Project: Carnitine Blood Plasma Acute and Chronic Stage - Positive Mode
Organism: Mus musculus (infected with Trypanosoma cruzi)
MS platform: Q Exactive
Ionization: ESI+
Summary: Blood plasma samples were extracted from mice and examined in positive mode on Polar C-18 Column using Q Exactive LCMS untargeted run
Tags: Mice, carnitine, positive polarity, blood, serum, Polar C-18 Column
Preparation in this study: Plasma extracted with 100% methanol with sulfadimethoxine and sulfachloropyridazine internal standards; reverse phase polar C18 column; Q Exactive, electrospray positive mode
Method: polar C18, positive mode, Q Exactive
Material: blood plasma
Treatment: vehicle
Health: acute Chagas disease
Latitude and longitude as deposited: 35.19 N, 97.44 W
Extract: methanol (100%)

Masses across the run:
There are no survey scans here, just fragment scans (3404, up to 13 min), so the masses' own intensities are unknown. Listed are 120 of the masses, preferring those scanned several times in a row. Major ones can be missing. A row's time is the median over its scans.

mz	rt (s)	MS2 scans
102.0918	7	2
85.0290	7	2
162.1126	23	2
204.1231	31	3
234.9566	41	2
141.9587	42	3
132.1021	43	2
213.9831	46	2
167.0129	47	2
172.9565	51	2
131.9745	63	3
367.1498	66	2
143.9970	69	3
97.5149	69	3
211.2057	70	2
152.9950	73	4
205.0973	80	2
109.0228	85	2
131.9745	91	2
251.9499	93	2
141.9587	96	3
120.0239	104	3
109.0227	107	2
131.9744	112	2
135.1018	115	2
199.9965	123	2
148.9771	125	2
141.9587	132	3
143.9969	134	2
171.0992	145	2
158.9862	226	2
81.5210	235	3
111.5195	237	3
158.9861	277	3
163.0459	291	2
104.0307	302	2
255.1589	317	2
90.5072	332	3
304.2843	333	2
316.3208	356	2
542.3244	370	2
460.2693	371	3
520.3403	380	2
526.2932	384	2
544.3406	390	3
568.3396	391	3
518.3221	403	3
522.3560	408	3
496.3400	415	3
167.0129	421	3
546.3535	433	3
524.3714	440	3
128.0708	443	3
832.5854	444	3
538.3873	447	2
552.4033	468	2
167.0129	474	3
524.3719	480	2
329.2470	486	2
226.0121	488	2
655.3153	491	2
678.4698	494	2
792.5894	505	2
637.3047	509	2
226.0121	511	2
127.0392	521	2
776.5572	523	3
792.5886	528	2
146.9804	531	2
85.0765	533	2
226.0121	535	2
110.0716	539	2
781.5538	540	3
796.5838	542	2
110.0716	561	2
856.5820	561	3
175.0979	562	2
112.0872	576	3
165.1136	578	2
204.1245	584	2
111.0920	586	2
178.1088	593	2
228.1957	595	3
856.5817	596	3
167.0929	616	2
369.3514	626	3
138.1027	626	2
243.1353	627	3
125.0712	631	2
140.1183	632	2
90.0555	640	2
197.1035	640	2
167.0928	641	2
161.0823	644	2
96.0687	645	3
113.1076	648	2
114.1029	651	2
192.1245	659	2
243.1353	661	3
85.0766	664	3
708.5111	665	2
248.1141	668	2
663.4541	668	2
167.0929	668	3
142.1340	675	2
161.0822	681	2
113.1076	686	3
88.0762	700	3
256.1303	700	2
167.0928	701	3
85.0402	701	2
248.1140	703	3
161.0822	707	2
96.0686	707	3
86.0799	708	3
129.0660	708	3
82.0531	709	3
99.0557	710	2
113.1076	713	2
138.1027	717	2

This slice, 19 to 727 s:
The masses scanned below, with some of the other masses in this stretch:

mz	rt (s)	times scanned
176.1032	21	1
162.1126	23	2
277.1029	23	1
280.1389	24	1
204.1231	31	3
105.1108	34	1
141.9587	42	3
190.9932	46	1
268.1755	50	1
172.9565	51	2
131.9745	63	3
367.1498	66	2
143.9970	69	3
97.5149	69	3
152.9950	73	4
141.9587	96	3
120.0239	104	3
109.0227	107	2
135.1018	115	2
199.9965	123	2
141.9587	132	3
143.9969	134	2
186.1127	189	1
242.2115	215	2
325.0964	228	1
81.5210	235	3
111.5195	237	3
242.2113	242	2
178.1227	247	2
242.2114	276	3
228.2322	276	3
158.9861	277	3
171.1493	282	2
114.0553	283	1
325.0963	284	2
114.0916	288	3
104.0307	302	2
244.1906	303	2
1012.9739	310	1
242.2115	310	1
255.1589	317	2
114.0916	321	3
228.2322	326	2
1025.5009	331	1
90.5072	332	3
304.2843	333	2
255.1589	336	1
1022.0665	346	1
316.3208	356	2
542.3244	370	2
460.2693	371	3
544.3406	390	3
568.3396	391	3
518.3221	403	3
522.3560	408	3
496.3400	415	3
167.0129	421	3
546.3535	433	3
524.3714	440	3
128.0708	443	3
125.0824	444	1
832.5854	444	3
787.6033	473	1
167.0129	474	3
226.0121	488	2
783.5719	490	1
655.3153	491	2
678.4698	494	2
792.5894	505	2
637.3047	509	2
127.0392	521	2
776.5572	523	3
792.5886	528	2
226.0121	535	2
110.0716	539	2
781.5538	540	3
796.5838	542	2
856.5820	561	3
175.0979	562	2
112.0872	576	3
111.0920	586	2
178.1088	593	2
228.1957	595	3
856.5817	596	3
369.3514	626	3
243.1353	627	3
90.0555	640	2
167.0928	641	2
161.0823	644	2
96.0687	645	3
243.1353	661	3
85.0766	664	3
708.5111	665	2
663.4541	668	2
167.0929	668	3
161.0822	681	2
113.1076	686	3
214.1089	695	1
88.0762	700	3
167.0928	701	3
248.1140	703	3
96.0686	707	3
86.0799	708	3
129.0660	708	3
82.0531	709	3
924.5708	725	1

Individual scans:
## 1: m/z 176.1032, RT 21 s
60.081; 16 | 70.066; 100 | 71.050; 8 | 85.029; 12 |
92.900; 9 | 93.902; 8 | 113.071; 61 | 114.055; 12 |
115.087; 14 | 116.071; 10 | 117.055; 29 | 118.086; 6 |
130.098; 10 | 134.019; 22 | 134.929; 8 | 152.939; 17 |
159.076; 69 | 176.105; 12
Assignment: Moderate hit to Citrulline, NC(=O)NCCCC(N)C(=O)O; C6H13N3O3 as [M+H]+. The formula is firmer than the structure.
Peaks: 70.066: C4H8N+ (C2H6N2O3 lost); 113.071: C5H9N2O+ (CH5NO2 lost); 114.055: C5H8NO2+ (CH6N2O lost); 115.087: C5H11N2O+ (CH3NO2 lost); 116.071: C5H10NO2+ (CH4N2O lost); 159.076: C6H11N2O3+ (NH3 lost); 176.105: C6H14N3O3+ (precursor)

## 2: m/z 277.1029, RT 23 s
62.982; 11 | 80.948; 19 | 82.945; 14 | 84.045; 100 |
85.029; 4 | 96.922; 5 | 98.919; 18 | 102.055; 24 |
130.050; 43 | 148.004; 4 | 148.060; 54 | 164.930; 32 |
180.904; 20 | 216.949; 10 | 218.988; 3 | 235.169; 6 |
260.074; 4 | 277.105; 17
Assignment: Losses from the precursor: C5H7NO3 to 148.060. Fragments with one fitting formula: 130.050 C5H8NO3+, 102.055 C4H8NO2+, 84.045 C4H6NO+. Commonly read as 84.045 (glutamate or glutamine fragment), though other structures fit.

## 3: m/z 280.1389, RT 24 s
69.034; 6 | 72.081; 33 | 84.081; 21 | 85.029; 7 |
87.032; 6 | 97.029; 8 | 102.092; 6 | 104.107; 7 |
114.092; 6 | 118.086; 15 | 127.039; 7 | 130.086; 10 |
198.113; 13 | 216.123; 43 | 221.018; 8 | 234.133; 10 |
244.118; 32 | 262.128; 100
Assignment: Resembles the [M+H]+ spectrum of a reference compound (CC(C)(C)C(N)C(=O)OCC(=O)C(O)C(O)C(O)CO, m/z 294.1547); the precursor differs by -CH2. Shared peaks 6, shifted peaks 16. That gives C11H21NO7 ([M+H]+). Probably one CH2 fewer (demethylated form or lower homolog); the site is not known. The formula is firmer than the structure.
Peaks: 72.081: C4H10N+; 84.081: C5H10N+ (C6H12O7 lost); 85.029: C4H5O2+ (C7H17NO5 lost); 97.029: C5H5O2+; 102.092: C5H12NO+ (C6H10O6 lost); 114.092: C6H12NO+ (C5H10O6 lost); 118.086: C5H12NO2+ (C6H10O5 lost); 130.086: C6H12NO2+ (C5H10O5 lost); 198.113: C10H16NO3+; 216.123: C10H18NO4+ (CH2O2 + H2O lost); 234.133: C10H20NO5+ (CH2O2 lost); 244.118: C11H18NO5+ (2 H2O lost); 262.128: C11H20NO6+ (H2O lost)

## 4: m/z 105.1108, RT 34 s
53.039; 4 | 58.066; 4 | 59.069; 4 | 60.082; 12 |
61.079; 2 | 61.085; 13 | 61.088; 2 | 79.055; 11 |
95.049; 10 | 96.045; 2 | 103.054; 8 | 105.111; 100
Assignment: Losses from the precursor: C2H6O to 59.069.

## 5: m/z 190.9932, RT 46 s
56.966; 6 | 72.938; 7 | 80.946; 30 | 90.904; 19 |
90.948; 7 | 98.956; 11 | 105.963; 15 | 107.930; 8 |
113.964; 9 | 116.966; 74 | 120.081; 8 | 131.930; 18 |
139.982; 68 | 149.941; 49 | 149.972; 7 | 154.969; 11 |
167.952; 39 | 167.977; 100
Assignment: Reads as inorganic or metal-containing ion.

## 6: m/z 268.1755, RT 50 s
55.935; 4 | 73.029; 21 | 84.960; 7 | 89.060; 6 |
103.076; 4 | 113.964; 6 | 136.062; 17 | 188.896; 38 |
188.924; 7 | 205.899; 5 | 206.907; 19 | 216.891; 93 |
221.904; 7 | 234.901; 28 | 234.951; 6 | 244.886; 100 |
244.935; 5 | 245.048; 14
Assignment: Best ion formula, uncertain: C11H26NO6+. The call may need more than this one scan. Much of the strong signal is not assigned to this ion.

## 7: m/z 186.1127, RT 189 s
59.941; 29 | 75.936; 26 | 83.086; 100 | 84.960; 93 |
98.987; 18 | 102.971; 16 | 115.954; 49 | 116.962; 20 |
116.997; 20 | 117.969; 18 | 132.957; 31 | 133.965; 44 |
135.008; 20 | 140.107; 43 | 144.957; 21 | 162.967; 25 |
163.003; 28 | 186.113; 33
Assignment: The ion is C9H16NO3+. Much of the strong signal is not assigned to this ion.

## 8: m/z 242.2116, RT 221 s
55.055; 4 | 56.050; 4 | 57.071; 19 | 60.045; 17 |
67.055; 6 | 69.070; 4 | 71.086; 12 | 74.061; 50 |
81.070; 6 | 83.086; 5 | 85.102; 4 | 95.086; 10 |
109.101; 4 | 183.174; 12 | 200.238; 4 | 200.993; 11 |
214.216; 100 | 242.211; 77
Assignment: The ion is C14H28NO2+.
Peaks: 56.050: C3H6N+ (C11H22O2 lost); 57.071: C4H9+ (C10H19NO2 lost); 60.045: C2H6NO+ (C12H22O lost); 67.055: C5H7+ (C9H21NO2 lost); 69.070: C5H9+ (C9H19NO2 lost); 71.086: C5H11+ (C9H17NO2 lost); 74.061: C3H8NO+ (C11H20O lost); 81.070: C6H9+ (C8H19NO2 lost); 83.086: C6H11+ (C8H17NO2 lost); 85.102: C6H13+ (C8H15NO2 lost); 95.086: C7H11+ (C7H17NO2 lost); 183.174: C12H23O+ (C2H5NO lost); 214.216: C13H28NO+ (CO lost); 242.211: C14H28NO2+ (precursor)

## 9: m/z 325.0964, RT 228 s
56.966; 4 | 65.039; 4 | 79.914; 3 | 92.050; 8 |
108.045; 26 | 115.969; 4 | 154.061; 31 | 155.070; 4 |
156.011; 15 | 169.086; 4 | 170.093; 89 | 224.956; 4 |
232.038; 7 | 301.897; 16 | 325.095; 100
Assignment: Fragments with one fitting formula: 170.093 C7H12N3O2+, 154.061 C6H8N3O2+, 108.045 C6H6NO+, 92.050 C6H6N+. Formula candidates: C13H17N4O4S+ 0.39. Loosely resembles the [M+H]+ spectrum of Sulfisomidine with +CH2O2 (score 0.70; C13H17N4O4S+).

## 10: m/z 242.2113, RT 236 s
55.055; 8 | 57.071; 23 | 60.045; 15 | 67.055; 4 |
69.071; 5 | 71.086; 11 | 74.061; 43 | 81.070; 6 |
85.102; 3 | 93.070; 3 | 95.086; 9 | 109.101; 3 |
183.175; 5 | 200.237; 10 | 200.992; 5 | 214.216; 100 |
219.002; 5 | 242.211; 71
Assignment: The ion is C14H28NO2+.
Peaks: 55.055: C4H7+ (C10H21NO2 lost); 57.071: C4H9+ (C10H19NO2 lost); 60.045: C2H6NO+ (C12H22O lost); 67.055: C5H7+ (C9H21NO2 lost); 69.071: C5H9+ (C9H19NO2 lost); 71.086: C5H11+ (C9H17NO2 lost); 74.061: C3H8NO+ (C11H20O lost); 81.070: C6H9+ (C8H19NO2 lost); 95.086: C7H11+ (C7H17NO2 lost); 183.175: C12H23O+ (C2H5NO lost); 214.216: C13H28NO+ (CO lost); 242.211: C14H28NO2+ (precursor)

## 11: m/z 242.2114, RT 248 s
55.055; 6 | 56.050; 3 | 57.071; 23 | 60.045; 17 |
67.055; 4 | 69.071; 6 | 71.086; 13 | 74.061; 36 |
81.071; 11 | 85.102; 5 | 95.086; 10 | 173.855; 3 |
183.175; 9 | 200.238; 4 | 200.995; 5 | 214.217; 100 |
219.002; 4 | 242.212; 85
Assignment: The ion is C14H28NO2+.
Peaks: 55.055: C4H7+ (C10H21NO2 lost); 57.071: C4H9+ (C10H19NO2 lost); 60.045: C2H6NO+ (C12H22O lost); 69.071: C5H9+ (C9H19NO2 lost); 71.086: C5H11+ (C9H17NO2 lost); 74.061: C3H8NO+ (C11H20O lost); 81.071: C6H9+ (C8H19NO2 lost); 85.102: C6H13+ (C8H15NO2 lost); 95.086: C7H11+ (C7H17NO2 lost); 183.175: C12H23O+ (C2H5NO lost); 214.217: C13H28NO+ (CO lost); 242.212: C14H28NO2+ (precursor)

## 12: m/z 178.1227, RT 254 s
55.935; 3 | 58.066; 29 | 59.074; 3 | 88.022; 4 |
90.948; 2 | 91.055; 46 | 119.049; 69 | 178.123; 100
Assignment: The ion is C11H16NO+.
Chance of each structure for C11H16NO [M]+: (3-formylphenyl)methyl-trimethylazanium, C[N+](C)(C)Cc1cccc(C=O)c1, p=0.34; (2-formylphenyl)methyl-trimethylazanium, C[N+](C)(C)Cc1ccccc1C=O, p=0.27; trimethyl(phenacyl)azanium, C[N+](C)(C)CC(=O)c1ccccc1, p=0.16; (4-formylphenyl)methyl-trimethylazanium, C[N+](C)(C)Cc1ccc(C=O)cc1, p=0.04; other, p=0.19
Peaks: 58.066: C3H8N+ (C8H8O lost); 91.055: C7H7+ (C4H9NO lost); 119.049: C8H7O+ (C3H9N lost); 178.123: C11H16NO+ (precursor)

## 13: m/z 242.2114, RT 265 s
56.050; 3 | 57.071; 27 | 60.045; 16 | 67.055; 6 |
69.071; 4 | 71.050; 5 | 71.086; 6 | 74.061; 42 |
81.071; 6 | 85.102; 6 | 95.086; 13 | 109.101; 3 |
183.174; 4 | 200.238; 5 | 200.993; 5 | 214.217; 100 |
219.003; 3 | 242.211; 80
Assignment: The ion is C14H28NO2+.
Peaks: 57.071: C4H9+ (C10H19NO2 lost); 60.045: C2H6NO+ (C12H22O lost); 67.055: C5H7+ (C9H21NO2 lost); 69.071: C5H9+ (C9H19NO2 lost); 71.050: C4H7O+ (C10H21NO lost); 71.086: C5H11+ (C9H17NO2 lost); 74.061: C3H8NO+ (C11H20O lost); 81.071: C6H9+ (C8H19NO2 lost); 85.102: C6H13+ (C8H15NO2 lost); 95.086: C7H11+ (C7H17NO2 lost); 214.217: C13H28NO+ (CO lost); 242.211: C14H28NO2+ (precursor)

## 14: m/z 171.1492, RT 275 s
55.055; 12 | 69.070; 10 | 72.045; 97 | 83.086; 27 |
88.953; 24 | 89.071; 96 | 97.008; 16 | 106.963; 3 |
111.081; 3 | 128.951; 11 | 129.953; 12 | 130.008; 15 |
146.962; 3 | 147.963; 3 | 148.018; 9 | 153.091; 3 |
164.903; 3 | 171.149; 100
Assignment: C9H19N2O+; most likely C9H18N2O as [M+H]+. No structure assigned.
Chance of each structure for C9H18N2O [M+H]+: 3-Cyclohexyl-1,1-dimethylurea, CN(C)C(=O)NC1CCCCC1, p=0.28; other, p=0.72
Peaks: 55.055: C4H7+ (C5H12N2O lost); 69.070: C5H9+ (C4H10N2O lost); 72.045: C3H6NO+ (C6H13N lost); 83.086: C6H11+ (C3H8N2O lost); 89.071: C3H9N2O+ (C6H10 lost); 171.149: C9H19N2O+ (precursor)

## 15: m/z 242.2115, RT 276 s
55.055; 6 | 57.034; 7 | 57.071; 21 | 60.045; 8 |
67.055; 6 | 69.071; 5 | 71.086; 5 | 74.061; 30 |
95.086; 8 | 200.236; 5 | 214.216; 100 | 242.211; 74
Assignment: The ion is C14H28NO2+.
Peaks: 55.055: C4H7+ (C10H21NO2 lost); 57.034: C3H5O+ (C11H23NO lost); 57.071: C4H9+ (C10H19NO2 lost); 60.045: C2H6NO+ (C12H22O lost); 67.055: C5H7+ (C9H21NO2 lost); 69.071: C5H9+ (C9H19NO2 lost); 71.086: C5H11+ (C9H17NO2 lost); 74.061: C3H8NO+ (C11H20O lost); 95.086: C7H11+ (C7H17NO2 lost); 214.216: C13H28NO+ (CO lost); 242.211: C14H28NO2+ (precursor)

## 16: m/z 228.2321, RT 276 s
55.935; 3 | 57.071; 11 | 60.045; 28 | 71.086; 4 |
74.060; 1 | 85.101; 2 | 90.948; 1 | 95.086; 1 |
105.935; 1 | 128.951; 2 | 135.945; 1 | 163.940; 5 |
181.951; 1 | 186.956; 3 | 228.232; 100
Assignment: C14H30NO+; most likely C14H29NO as [M+H]+. No structure assigned.
Chance of each structure for C14H29NO [M+H]+: N-dodecylacetamide, CCCCCCCCCCCCNC(C)=O, p=0.48; other, p=0.52
Peaks: 57.071: C4H9+ (C10H21NO lost); 60.045: C2H6NO+ (C12H24 lost); 71.086: C5H11+ (C9H19NO lost); 85.101: C6H13+ (C8H17NO lost); 95.086: C7H11+; 228.232: C14H30NO+ (precursor)

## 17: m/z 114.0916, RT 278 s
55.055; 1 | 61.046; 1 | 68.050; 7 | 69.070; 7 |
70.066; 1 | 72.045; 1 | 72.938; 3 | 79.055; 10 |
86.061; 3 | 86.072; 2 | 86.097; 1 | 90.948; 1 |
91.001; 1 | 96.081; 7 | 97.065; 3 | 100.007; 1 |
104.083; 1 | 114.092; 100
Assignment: The ion is C6H12NO+.
Peaks: 55.055: C4H7+ (C2H5NO lost); 68.050: C4H6N+ (C2H6O lost); 69.070: C5H9+ (CH3NO lost); 70.066: C4H8N+ (C2H4O lost); 72.045: C3H6NO+ (C3H6 lost); 79.055: C6H7+ (H2O + NH3 lost); 86.061: C4H8NO+ (C2H4 lost); 86.097: C5H12N+ (CO lost); 96.081: C6H10N+ (H2O lost); 97.065: C6H9O+ (NH3 lost); 114.092: C6H12NO+ (precursor)

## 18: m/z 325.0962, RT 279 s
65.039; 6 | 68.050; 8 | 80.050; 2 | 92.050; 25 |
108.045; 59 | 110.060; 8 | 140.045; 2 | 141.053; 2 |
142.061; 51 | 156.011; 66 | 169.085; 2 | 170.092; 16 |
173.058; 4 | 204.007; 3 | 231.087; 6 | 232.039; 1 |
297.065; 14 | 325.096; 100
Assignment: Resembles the [M+H]+ spectrum of sulfacytine (CCn1ccc(NS(=O)(=O)c2ccc(N)cc2)nc1=O, m/z 295.0859); the precursor differs by +CH2O. 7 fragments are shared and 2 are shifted. Likely C13H16N4O4S, observed as [M+H]+. The formula is firmer than the structure.
Peaks: 65.039: C5H5+; 68.050: C4H6N+; 80.050: C5H6N+; 92.050: C6H6N+; 108.045: C6H6NO+; 110.060: C6H8NO+; 142.061: C5H8N3O2+ (C8H9NO2S lost); 156.011: C6H6NO2S+ (C7H11N3O2 lost); 170.092: C7H12N3O2+ (C6H5NO2S lost); 325.096: C13H17N4O4S+ (precursor)

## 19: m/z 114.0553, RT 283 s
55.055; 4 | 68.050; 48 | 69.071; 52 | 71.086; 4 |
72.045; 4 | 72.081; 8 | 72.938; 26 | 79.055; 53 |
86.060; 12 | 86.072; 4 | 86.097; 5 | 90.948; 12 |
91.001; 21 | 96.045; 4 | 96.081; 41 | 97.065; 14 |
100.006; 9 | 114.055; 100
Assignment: C5H8NO2+; most likely C5H7NO2 as [M+H]+. No structure assigned.

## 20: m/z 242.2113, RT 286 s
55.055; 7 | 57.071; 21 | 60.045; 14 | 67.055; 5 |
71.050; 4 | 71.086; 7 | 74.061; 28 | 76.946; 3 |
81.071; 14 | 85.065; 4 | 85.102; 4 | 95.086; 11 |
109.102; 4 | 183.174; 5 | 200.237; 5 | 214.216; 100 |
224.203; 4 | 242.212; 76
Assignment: The ion is C14H28NO2+.
Peaks: 55.055: C4H7+ (C10H21NO2 lost); 57.071: C4H9+ (C10H19NO2 lost); 60.045: C2H6NO+ (C12H22O lost); 67.055: C5H7+ (C9H21NO2 lost); 71.050: C4H7O+ (C10H21NO lost); 71.086: C5H11+ (C9H17NO2 lost); 74.061: C3H8NO+ (C11H20O lost); 81.071: C6H9+ (C8H19NO2 lost); 85.065: C5H9O+ (C9H19NO lost); 95.086: C7H11+ (C7H17NO2 lost); 183.174: C12H23O+ (C2H5NO lost); 214.216: C13H28NO+ (CO lost); 224.203: C14H26NO+ (H2O lost); 242.212: C14H28NO2+ (precursor)

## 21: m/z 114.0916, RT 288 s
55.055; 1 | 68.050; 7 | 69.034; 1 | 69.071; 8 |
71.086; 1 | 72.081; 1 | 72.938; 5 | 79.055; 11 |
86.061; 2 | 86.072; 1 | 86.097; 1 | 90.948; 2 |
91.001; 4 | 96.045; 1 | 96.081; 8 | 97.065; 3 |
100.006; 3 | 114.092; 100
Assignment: The ion is C6H12NO+.
Peaks: 55.055: C4H7+ (C2H5NO lost); 68.050: C4H6N+ (C2H6O lost); 69.034: C4H5O+ (C2H7N lost); 69.071: C5H9+ (CH3NO lost); 71.086: C5H11+ (HNCO lost); 72.081: C4H10N+ (C2H2O lost); 79.055: C6H7+ (H2O + NH3 lost); 86.061: C4H8NO+ (C2H4 lost); 86.097: C5H12N+ (CO lost); 96.081: C6H10N+ (H2O lost); 97.065: C6H9O+ (NH3 lost); 114.092: C6H12NO+ (precursor)

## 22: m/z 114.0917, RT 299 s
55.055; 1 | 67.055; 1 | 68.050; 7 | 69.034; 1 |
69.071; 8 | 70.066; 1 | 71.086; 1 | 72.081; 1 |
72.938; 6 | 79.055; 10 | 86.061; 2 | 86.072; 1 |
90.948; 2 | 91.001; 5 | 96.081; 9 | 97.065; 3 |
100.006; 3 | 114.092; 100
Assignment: The ion is C6H12NO+.
Peaks: 55.055: C4H7+ (C2H5NO lost); 67.055: C5H7+ (CH5NO lost); 68.050: C4H6N+ (C2H6O lost); 69.034: C4H5O+ (C2H7N lost); 69.071: C5H9+ (CH3NO lost); 70.066: C4H8N+ (C2H4O lost); 71.086: C5H11+ (HNCO lost); 72.081: C4H10N+ (C2H2O lost); 79.055: C6H7+ (H2O + NH3 lost); 86.061: C4H8NO+ (C2H4 lost); 96.081: C6H10N+ (H2O lost); 97.065: C6H9O+ (NH3 lost); 114.092: C6H12NO+ (precursor)

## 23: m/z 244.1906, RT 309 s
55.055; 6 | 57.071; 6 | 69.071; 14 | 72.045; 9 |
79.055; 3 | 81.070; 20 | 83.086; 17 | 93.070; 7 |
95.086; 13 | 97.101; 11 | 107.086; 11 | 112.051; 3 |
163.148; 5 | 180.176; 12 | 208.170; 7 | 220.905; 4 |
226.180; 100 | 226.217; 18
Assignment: C13H26NO3+; most likely C13H25NO3 as [M+H]+. No structure assigned.
Chance of each structure for C13H25NO3 [M+H]+: CN(C)C(=O)CCCCCCCCCC(=O)O (in silico), p=0.09; N-Undecanoylglycine, CCCCCCCCCCC(=O)NCC(=O)O, p=0.04; 12-formamidododecanoic acid, O=CNCCCCCCCCCCCC(=O)O, p=0.04; 12-(methylamino)-12-oxododecanoic acid, CNC(=O)CCCCCCCCCCC(=O)O, p=0.03; other, p=0.80
Peaks: 55.055: C4H7+ (C9H19NO3 lost); 57.071: C4H9+ (C9H17NO3 lost); 69.071: C5H9+ (C8H17NO3 lost); 72.045: C3H6NO+ (C10H20O2 lost); 81.070: C6H9+ (C7H17NO3 lost); 83.086: C6H11+ (C7H15NO3 lost); 93.070: C7H9+; 95.086: C7H11+ (C6H15NO3 lost); 97.101: C7H13+ (C6H13NO3 lost); 107.086: C8H11+; 163.148: C12H19+; 180.176: C12H22N+ (CH2O2 + H2O lost); 208.170: C13H22NO+ (2 H2O lost); 226.180: C13H24NO2+ (H2O lost)

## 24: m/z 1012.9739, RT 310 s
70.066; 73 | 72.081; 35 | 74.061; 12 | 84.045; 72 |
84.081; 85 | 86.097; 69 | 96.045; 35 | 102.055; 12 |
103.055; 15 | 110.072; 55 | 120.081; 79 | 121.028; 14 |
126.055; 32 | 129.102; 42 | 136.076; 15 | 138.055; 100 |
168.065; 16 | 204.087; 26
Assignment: Fragments with one fitting formula: 120.081 C8H10N+, 110.072 C5H8N3+, 103.055 C8H7+, 102.055 C4H8NO2+, 96.045 C5H6NO+, 86.097 C5H12N+, 84.081 C5H10N+, 84.045 C4H6NO+, 74.061 C3H8NO+, 72.081 C4H10N+, 70.066 C4H8N+. Commonly read as 120.081 (phenylalanine immonium), 110.072 (histidine immonium), 86.097 (leucine or isoleucine immonium), though other structures fit.

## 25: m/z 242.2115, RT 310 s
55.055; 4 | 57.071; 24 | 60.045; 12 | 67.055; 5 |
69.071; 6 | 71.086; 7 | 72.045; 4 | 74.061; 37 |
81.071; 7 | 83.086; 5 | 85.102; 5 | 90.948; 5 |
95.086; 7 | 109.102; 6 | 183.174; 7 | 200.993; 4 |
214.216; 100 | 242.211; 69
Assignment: The ion is C14H28NO2+.
Peaks: 57.071: C4H9+ (C10H19NO2 lost); 60.045: C2H6NO+ (C12H22O lost); 67.055: C5H7+ (C9H21NO2 lost); 69.071: C5H9+ (C9H19NO2 lost); 71.086: C5H11+ (C9H17NO2 lost); 72.045: C3H6NO+ (C11H22O lost); 74.061: C3H8NO+ (C11H20O lost); 81.071: C6H9+ (C8H19NO2 lost); 83.086: C6H11+ (C8H17NO2 lost); 85.102: C6H13+ (C8H15NO2 lost); 95.086: C7H11+ (C7H17NO2 lost); 109.102: C8H13+ (C6H15NO2 lost); 183.174: C12H23O+ (C2H5NO lost); 214.216: C13H28NO+ (CO lost); 242.211: C14H28NO2+ (precursor)

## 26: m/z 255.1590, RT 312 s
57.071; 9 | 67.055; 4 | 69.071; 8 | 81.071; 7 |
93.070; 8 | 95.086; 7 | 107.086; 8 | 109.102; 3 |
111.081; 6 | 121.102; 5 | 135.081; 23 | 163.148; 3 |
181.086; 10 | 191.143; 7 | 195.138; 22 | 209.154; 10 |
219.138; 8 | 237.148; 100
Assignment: C14H23O4+; most likely C14H22O4 as [M+H]+. No structure assigned.
Peaks: 57.071: C4H9+ (C10H14O4 lost); 69.071: C5H9+ (C9H14O4 lost); 81.071: C6H9+ (C8H14O4 lost); 93.070: C7H9+ (C7H14O4 lost); 95.086: C7H11+ (C7H12O4 lost); 107.086: C8H11+ (C6H12O4 lost); 111.081: C7H11O+ (C7H12O3 lost); 121.102: C9H13+ (C5H10O4 lost); 135.081: C9H11O+ (C5H12O3 lost); 181.086: C10H13O3+ (C4H10O lost); 191.143: C13H19O+ (CH2O2 + H2O lost); 195.138: C12H19O2+ (C2H4O2 lost); 209.154: C13H21O2+ (CH2O2 lost); 219.138: C14H19O2+ (2 H2O lost); 237.148: C14H21O3+ (H2O lost)

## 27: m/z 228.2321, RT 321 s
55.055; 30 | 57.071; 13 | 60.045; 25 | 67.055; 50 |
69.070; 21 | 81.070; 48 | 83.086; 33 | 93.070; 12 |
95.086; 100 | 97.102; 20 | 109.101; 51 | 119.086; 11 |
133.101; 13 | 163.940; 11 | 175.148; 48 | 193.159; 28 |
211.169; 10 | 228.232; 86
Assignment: C14H30NO+; most likely C14H29NO as [M+H]+. No structure assigned.
Chance of each structure for C14H29NO [M+H]+: 2-aminotetradec-3-en-1-ol, CCCCCCCCCCC=CC(N)CO, p=0.27; other, p=0.73
Peaks: 55.055: C4H7+ (C10H23NO lost); 57.071: C4H9+ (C10H21NO lost); 60.045: C2H6NO+ (C12H24 lost); 67.055: C5H7+; 69.070: C5H9+ (C9H21NO lost); 81.070: C6H9+; 83.086: C6H11+ (C8H19NO lost); 93.070: C7H9+; 95.086: C7H11+; 97.102: C7H13+ (C7H17NO lost); 109.101: C8H13+; 228.232: C14H30NO+ (precursor)

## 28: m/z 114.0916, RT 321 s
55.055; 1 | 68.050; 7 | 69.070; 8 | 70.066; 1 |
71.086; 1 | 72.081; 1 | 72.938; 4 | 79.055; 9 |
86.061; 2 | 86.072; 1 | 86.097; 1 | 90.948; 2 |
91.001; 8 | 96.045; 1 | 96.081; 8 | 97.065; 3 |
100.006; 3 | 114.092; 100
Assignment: The ion is C6H12NO+.
Peaks: 55.055: C4H7+ (C2H5NO lost); 68.050: C4H6N+ (C2H6O lost); 69.070: C5H9+ (CH3NO lost); 70.066: C4H8N+ (C2H4O lost); 71.086: C5H11+ (HNCO lost); 72.081: C4H10N+ (C2H2O lost); 79.055: C6H7+ (H2O + NH3 lost); 86.061: C4H8NO+ (C2H4 lost); 86.097: C5H12N+ (CO lost); 96.081: C6H10N+ (H2O lost); 97.065: C6H9O+ (NH3 lost); 114.092: C6H12NO+ (precursor)

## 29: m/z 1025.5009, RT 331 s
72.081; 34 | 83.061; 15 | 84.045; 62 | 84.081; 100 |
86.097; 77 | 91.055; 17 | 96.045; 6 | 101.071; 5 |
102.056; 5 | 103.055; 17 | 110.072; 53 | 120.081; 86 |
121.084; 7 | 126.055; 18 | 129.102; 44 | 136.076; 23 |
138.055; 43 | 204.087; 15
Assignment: Fragments with one fitting formula: 120.081 C8H10N+, 110.072 C5H8N3+, 103.055 C8H7+, 102.056 C4H8NO2+, 101.071 C4H9N2O+, 96.045 C5H6NO+, 91.055 C7H7+, 86.097 C5H12N+, 84.081 C5H10N+, 84.045 C4H6NO+, 83.061 C4H7N2+, 72.081 C4H10N+. Commonly read as 120.081 (phenylalanine immonium), 110.072 (histidine immonium), 91.055 (benzyl or tropylium), though other structures fit.

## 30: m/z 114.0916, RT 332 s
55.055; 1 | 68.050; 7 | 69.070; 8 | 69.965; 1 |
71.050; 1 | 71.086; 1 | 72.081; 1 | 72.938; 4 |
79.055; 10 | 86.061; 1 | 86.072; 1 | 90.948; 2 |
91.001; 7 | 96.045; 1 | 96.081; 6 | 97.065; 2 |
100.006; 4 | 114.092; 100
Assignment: The ion is C6H12NO+.
Peaks: 55.055: C4H7+ (C2H5NO lost); 68.050: C4H6N+ (C2H6O lost); 69.070: C5H9+ (CH3NO lost); 71.050: C4H7O+ (C2H5N lost); 71.086: C5H11+ (HNCO lost); 72.081: C4H10N+ (C2H2O lost); 79.055: C6H7+ (H2O + NH3 lost); 86.061: C4H8NO+ (C2H4 lost); 96.081: C6H10N+ (H2O lost); 97.065: C6H9O+ (NH3 lost); 114.092: C6H12NO+ (precursor)

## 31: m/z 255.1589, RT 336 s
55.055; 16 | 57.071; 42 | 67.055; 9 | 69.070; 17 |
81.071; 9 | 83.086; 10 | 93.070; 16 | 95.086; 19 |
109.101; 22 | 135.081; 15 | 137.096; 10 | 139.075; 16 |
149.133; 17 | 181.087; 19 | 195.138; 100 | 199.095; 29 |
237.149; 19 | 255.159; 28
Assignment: The ion is C14H23O4+.
Peaks: 55.055: C4H7+; 57.071: C4H9+ (C10H14O4 lost); 67.055: C5H7+ (C9H16O4 lost); 69.070: C5H9+ (C9H14O4 lost); 81.071: C6H9+ (C8H14O4 lost); 83.086: C6H11+ (C8H12O4 lost); 93.070: C7H9+ (C7H14O4 lost); 95.086: C7H11+ (C7H12O4 lost); 109.101: C8H13+ (C6H10O4 lost); 135.081: C9H11O+ (C5H12O3 lost); 137.096: C9H13O+ (C5H10O3 lost); 139.075: C8H11O2+ (C6H12O2 lost); 149.133: C11H17+ (C3H6O4 lost); 181.087: C10H13O3+ (C4H10O lost); 195.138: C12H19O2+ (C2H4O2 lost); 237.149: C14H21O3+ (H2O lost); 255.159: C14H23O4+ (precursor)

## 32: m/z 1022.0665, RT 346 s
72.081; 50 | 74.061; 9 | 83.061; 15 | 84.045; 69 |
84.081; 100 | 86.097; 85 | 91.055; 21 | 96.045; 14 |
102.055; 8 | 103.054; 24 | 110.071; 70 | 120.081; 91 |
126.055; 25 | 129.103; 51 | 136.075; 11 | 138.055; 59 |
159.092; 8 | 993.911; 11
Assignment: Fragments with one fitting formula: 159.092 C10H11N2+, 129.103 C6H13N2O+, 120.081 C8H10N+, 110.071 C5H8N3+, 103.054 C8H7+, 102.055 C4H8NO2+, 96.045 C5H6NO+, 91.055 C7H7+, 86.097 C5H12N+, 84.081 C5H10N+, 84.045 C4H6NO+, 83.061 C4H7N2+, 74.061 C3H8NO+, 72.081 C4H10N+. Commonly read as 120.081 (phenylalanine immonium), 110.071 (histidine immonium), 91.055 (benzyl or tropylium), though other structures fit.

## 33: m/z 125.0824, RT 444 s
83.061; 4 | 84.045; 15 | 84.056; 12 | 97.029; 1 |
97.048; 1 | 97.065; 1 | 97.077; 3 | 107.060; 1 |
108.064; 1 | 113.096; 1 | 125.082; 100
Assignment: Fragments with one fitting formula: 97.077 C5H9N2+, 97.065 C6H9O+, 84.045 C4H6NO+, 83.061 C4H7N2+. Commonly read as 84.045 (glutamate or glutamine fragment), though other structures fit.

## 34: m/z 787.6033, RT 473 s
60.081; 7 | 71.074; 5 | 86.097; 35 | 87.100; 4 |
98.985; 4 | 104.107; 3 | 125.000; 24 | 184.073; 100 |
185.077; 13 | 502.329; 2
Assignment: The ion is C44H85NO8P+. Likely class: Glycerophospholipids. The selected precursor is its M+1 isotope peak.

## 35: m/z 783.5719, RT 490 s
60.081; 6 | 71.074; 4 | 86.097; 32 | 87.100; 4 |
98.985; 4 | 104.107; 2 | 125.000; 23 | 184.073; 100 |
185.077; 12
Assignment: Best ion formula, uncertain: C42H82NNaO8P+. Likely class: Glycerophospholipids. The selected precursor is its M+1 isotope peak.

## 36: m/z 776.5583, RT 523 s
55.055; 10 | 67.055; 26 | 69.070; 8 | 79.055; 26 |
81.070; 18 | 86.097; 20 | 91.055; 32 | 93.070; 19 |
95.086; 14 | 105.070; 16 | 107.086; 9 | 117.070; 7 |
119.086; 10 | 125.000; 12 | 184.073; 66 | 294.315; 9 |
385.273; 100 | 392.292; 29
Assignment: Best ion formula, uncertain: C45H79NO7P+.
Peaks: 55.055: C4H7+; 67.055: C5H7+; 69.070: C5H9+; 79.055: C6H7+; 81.070: C6H9+; 86.097: C5H12N+; 91.055: C7H7+; 93.070: C7H9+; 95.086: C7H11+; 105.070: C8H9+; 107.086: C8H11+; 117.070: C9H9+; 119.086: C9H11+; 125.000: C2H6O4P+; 184.073: C5H15NO4P+; 294.315: C20H40N+; 392.292: C20H43NO4P+

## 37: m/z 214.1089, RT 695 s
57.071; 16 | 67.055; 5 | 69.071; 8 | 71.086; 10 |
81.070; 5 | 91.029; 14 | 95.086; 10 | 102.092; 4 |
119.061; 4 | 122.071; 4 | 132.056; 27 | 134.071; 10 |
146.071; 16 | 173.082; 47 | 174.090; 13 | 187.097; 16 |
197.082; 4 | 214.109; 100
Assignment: Best ion formula, uncertain: C11H12N5+.
Peaks: 67.055: C5H7+ (C6H5N5 lost); 69.071: C5H9+ (C6H3N5 lost); 81.070: C6H9+ (C5H3N5 lost); 91.029: C5H3N2+ (C6H9N3 lost); 119.061: C7H7N2+ (C4H5N3 lost); 122.071: C6H8N3+ (C5H4N2 lost); 132.056: C7H6N3+ (C4H6N2 lost); 134.071: C7H8N3+ (C4H4N2 lost); 146.071: C8H8N3+ (C3H4N2 lost); 173.082: C9H9N4+ (C2H3N lost); 174.090: C9H10N4+•; 214.109: C11H12N5+ (precursor)

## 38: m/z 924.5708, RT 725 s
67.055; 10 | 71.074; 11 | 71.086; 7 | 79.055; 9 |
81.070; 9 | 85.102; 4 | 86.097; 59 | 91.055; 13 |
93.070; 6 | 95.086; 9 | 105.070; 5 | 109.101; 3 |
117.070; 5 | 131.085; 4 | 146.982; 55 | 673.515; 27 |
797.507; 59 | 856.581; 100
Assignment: Fragments with one fitting formula: 95.086 C7H11+, 93.070 C7H9+, 91.055 C7H7+, 86.097 C5H12N+, 81.070 C6H9+, 79.055 C6H7+, 71.086 C5H11+, 67.055 C5H7+.

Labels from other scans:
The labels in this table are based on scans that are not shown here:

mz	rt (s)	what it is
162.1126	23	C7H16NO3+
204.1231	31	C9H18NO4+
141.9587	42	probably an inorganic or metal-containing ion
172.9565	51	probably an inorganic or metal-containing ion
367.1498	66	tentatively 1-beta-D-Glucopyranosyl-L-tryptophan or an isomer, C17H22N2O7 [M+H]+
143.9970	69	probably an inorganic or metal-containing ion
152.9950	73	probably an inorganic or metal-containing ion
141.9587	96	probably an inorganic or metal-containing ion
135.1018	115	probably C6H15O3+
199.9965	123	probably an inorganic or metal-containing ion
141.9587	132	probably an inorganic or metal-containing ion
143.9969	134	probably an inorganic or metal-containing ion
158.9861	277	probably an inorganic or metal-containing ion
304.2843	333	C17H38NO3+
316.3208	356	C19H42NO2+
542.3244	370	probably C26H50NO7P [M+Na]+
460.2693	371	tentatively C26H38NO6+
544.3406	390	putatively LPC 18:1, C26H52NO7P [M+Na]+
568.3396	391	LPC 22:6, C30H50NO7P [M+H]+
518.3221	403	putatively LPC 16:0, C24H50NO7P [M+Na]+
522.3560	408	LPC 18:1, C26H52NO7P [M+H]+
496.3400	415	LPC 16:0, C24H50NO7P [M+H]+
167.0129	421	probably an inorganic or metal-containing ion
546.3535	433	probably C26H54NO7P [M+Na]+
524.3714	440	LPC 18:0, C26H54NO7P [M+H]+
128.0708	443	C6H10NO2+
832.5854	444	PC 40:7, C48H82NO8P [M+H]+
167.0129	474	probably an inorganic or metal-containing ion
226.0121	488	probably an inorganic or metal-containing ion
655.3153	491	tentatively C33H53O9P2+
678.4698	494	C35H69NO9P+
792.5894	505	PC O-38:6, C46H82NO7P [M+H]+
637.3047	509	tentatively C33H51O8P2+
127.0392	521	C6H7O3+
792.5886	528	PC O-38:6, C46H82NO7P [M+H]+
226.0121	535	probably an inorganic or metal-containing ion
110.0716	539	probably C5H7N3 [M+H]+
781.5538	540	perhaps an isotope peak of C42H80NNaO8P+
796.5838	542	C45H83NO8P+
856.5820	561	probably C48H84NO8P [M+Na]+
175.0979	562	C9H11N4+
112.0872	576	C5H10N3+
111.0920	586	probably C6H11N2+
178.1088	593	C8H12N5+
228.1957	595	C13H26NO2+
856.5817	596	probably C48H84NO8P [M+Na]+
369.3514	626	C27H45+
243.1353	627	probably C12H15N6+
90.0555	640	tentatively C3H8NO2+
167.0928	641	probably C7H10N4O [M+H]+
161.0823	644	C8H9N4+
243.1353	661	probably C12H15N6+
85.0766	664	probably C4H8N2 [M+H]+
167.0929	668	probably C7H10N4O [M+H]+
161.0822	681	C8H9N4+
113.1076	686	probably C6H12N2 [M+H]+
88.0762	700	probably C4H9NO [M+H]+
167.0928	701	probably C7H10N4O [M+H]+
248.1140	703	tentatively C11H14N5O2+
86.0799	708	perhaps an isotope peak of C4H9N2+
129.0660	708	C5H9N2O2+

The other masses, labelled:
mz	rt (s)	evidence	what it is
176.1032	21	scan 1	tentatively Citrulline or an isomer, C6H13N3O3 [M+H]+
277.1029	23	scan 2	unlabelled
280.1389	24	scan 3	probably C11H21NO7 [M+H]+
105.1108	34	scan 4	unlabelled
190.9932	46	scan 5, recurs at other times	probably an inorganic or metal-containing ion (perhaps background, or a peak's tail)
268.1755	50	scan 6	tentatively C11H26NO6+ (the spectrum may be mixed)
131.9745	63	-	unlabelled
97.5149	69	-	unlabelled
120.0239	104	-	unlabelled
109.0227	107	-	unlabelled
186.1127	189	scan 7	probably C9H16NO3+ (the spectrum may be mixed)
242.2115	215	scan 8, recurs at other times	C14H28NO2+ (perhaps background, or a peak's tail)
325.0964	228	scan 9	unlabelled
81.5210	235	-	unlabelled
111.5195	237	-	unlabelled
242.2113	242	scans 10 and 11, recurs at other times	C14H28NO2+ (perhaps background, or a peak's tail)
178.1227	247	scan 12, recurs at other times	C11H16NO+ (perhaps background, or a peak's tail)
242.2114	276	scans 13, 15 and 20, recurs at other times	C14H28NO2+ (perhaps background, or a peak's tail)
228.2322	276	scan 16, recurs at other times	probably C14H29NO [M+H]+ (perhaps background, or a peak's tail)
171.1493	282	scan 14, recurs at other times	probably C9H18N2O [M+H]+ (perhaps background, or a peak's tail)
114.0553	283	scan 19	probably C5H7NO2 [M+H]+
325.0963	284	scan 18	probably C13H16N4O4S [M+H]+
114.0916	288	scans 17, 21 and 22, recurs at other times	C6H12NO+ (perhaps background, or a peak's tail)
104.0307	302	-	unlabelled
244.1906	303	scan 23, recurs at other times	probably C13H25NO3 [M+H]+ (perhaps background, or a peak's tail)
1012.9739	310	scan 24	unlabelled
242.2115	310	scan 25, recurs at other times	C14H28NO2+ (perhaps background, or a peak's tail)
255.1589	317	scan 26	probably C14H22O4 [M+H]+
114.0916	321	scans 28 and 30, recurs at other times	C6H12NO+ (perhaps background, or a peak's tail)
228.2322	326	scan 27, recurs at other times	probably C14H29NO [M+H]+ (perhaps background, or a peak's tail)
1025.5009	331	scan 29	unlabelled
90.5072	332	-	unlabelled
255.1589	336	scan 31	C14H23O4+
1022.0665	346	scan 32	unlabelled
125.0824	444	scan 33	unlabelled
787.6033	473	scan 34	perhaps an isotope peak of C44H85NO8P+
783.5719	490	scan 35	perhaps an isotope peak of C42H82NNaO8P+
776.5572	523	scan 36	tentatively C45H79NO7P+
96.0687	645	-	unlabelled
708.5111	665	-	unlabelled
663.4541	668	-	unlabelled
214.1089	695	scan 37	tentatively C11H12N5+
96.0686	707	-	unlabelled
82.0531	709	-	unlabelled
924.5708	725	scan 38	unlabelled